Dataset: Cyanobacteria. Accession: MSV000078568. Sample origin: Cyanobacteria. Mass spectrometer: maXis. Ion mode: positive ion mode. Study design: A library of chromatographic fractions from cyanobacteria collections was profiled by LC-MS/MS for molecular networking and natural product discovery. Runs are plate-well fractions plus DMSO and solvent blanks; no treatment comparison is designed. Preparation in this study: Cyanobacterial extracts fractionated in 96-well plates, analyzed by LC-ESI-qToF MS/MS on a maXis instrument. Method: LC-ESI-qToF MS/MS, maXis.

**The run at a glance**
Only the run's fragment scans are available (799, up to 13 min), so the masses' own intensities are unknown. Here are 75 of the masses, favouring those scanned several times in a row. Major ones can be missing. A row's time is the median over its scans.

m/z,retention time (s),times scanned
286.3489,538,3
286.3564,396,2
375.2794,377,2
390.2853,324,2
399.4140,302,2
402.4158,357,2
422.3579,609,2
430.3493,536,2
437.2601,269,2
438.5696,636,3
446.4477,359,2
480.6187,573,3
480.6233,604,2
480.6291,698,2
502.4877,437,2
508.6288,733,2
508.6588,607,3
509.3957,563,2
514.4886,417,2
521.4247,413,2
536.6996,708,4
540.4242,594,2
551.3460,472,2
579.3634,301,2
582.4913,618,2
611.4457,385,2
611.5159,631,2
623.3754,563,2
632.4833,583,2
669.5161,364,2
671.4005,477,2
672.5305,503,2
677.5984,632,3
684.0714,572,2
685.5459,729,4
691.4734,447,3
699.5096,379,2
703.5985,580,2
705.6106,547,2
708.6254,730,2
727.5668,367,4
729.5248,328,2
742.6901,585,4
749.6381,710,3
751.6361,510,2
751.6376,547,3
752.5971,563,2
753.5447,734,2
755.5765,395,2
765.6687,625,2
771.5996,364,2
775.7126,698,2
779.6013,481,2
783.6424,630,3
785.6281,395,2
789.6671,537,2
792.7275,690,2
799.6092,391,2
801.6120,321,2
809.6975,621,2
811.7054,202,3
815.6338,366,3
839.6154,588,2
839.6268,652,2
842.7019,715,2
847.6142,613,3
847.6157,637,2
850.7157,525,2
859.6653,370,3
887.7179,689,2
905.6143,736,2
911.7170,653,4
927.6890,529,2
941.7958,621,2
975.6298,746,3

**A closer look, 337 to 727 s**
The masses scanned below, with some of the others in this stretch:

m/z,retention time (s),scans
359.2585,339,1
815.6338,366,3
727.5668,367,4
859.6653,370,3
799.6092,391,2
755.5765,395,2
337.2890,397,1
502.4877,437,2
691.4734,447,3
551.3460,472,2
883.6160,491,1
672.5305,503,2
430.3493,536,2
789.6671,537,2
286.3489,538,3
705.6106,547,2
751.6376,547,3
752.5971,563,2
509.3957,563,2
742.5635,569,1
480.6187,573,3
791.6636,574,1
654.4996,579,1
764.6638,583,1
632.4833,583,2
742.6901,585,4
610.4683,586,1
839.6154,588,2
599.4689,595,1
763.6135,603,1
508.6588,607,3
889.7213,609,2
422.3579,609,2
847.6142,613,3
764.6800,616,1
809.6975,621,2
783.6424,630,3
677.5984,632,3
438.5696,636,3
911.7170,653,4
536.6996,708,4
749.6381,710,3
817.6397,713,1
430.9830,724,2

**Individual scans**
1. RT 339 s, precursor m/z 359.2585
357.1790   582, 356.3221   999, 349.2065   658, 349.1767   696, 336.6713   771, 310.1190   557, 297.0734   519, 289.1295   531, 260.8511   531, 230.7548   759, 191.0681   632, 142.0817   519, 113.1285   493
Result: Ion formula probably C23H35O3+. This ion alone may not settle the call. Some main peaks are unassigned, so the spectrum may be mixed.

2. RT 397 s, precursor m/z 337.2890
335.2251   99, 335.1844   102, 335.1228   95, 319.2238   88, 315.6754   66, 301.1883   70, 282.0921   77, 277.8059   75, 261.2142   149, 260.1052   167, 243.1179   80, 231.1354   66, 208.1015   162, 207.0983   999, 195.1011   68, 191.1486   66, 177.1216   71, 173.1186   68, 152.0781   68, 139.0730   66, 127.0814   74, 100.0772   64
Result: Ion formula probably C23H38Na+. This ion alone may not settle the call. Some main peaks are unassigned, so the spectrum may be mixed.

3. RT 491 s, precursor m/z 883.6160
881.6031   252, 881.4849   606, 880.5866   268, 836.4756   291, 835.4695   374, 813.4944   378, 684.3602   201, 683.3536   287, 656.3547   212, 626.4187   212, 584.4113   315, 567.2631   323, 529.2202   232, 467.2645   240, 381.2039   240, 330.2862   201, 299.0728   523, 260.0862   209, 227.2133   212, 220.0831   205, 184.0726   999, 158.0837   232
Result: Tentatively the lipid PC 40:6;O2 (C48H84NO10P, [M+NH4]+).

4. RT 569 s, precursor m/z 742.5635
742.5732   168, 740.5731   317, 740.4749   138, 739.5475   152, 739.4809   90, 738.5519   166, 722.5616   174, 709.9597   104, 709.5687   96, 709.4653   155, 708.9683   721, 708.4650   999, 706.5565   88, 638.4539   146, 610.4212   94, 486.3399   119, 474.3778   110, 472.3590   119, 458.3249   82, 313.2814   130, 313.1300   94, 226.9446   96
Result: Ion formula probably C38H80NO12+. This scan alone may not settle the call. Some main peaks are unassigned, so the spectrum may be mixed.

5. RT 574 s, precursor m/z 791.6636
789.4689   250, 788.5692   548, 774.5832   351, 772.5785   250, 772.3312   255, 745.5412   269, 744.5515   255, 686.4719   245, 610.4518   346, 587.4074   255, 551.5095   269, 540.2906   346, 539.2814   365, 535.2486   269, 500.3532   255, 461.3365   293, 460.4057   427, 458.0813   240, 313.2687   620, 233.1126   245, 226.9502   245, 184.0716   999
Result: Tentatively the lipid PC O-36:1 (C44H88NO7P, [M+NH4]+).

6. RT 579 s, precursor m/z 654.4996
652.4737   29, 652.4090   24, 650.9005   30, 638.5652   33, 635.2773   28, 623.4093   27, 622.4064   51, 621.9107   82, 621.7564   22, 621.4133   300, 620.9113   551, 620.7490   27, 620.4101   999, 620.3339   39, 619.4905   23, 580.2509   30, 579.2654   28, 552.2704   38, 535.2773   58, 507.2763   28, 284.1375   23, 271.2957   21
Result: Ion formula probably C34H70NO10+. The selected precursor is its M+2 isotope peak.

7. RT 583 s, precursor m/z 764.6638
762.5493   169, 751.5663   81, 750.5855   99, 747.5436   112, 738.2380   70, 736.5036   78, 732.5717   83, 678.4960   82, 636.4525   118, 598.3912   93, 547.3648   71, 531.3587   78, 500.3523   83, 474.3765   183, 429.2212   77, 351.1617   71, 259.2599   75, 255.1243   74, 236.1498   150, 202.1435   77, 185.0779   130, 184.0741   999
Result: Tentatively the lipid SM 37:0;O2 (C42H87N2O6P, [M+NH4]+). Estimated probability 0.58.
Fragment ions:
- 202.1435: C10H20NO3+

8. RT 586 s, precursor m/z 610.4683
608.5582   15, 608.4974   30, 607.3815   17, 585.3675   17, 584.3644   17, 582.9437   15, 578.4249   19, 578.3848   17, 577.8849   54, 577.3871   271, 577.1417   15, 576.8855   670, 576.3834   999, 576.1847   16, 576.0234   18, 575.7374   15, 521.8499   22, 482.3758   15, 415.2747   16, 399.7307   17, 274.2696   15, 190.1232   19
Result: Ion formula probably C32H66NO9+. The selected precursor is its M+2 isotope peak.

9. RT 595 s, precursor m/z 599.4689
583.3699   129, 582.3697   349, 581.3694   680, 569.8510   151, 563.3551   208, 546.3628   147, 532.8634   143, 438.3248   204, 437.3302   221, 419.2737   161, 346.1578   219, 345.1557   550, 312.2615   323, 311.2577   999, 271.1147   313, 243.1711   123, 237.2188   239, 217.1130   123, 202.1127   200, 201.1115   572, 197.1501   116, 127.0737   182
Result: Ion formula probably C38H63O5+.

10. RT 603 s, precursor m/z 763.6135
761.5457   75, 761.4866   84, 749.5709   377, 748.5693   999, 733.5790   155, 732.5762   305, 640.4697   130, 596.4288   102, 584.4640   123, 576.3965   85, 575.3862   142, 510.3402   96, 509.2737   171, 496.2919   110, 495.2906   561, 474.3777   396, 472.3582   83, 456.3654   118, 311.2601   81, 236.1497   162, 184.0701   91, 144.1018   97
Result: Ion formula probably C44H84NaO8+. This scan alone may not settle the call.

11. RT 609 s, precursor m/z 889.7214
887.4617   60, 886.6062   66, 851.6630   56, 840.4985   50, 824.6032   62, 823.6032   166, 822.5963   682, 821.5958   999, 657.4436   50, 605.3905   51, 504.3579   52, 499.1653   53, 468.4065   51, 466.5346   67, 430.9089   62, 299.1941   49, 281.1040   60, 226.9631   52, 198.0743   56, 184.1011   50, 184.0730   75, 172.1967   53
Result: Ion formula probably C58H97O6+. This ion alone may not settle the call. Some main peaks are unassigned, so the spectrum may be mixed.

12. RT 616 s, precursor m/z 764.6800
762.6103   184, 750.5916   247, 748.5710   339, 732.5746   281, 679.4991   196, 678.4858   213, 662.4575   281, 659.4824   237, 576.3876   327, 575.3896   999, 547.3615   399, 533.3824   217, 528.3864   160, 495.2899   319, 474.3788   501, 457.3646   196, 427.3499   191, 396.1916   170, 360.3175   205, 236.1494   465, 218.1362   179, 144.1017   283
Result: Ion formula probably C47H90NO6+. Some main peaks are unassigned, so the spectrum may be mixed.

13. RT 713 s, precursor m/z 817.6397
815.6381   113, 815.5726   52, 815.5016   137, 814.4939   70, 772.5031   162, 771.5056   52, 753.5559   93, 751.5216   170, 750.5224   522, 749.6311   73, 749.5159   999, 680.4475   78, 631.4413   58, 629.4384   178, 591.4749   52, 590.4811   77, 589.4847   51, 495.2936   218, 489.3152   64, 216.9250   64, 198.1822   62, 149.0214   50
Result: Ion formula probably C45H90N2O8P+. This ion alone may not settle the call. Some main peaks are unassigned, so the spectrum may be mixed.

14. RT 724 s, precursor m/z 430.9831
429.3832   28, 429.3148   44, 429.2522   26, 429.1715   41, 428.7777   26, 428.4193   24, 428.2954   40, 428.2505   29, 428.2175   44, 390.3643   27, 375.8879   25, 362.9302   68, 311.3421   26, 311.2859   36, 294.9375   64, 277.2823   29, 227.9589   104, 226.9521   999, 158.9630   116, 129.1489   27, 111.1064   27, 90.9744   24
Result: Likely inorganic or metal-containing ion. Estimated probability 0.80.

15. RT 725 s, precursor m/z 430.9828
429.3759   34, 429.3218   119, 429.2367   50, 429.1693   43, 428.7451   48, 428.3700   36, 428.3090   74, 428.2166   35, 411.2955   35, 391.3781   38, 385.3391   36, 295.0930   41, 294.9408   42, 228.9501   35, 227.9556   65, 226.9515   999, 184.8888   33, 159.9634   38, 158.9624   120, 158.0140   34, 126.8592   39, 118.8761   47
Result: Likely inorganic or metal-containing ion. Estimated probability 0.80.

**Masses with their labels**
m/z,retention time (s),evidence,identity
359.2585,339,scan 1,tentatively C23H35O3+ (the spectrum may be mixed)
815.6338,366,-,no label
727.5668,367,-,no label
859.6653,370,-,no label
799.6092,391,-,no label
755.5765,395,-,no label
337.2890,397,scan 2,tentatively C23H38Na+ (the spectrum may be mixed)
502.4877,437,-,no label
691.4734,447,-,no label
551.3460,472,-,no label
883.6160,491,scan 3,"tentatively PC 40:6;O2, C48H84NO10P [M+NH4]+"
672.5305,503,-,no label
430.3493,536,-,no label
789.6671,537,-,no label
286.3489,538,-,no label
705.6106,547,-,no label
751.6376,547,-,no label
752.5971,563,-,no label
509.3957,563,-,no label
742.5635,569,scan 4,tentatively C38H80NO12+ (the spectrum may be mixed)
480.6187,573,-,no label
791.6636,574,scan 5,"tentatively PC O-36:1, C44H88NO7P [M+NH4]+"
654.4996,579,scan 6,"perhaps an isotope peak of C34H70NO10+, in a PEG-type series, so probably a contaminant"
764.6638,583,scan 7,"tentatively SM 37:0;O2, C42H87N2O6P [M+NH4]+"
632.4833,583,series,"probably a PEG-type polymer or detergent, in a series with steps of C2H4O"
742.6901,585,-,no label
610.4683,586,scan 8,"perhaps an isotope peak of C32H66NO9+, in a PEG-type series, so probably a contaminant"
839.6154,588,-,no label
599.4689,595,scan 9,tentatively C38H63O5+
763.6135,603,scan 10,tentatively C44H84NaO8+
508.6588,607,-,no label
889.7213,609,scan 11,tentatively C58H97O6+ (the spectrum may be mixed)
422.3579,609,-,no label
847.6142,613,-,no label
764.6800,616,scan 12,tentatively C47H90NO6+ (the spectrum may be mixed)
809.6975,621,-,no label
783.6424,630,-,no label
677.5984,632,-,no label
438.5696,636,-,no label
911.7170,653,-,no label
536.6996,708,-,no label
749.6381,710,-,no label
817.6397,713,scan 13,tentatively C45H90N2O8P+ (the spectrum may be mixed)
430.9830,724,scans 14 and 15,probably an inorganic or metal-containing ion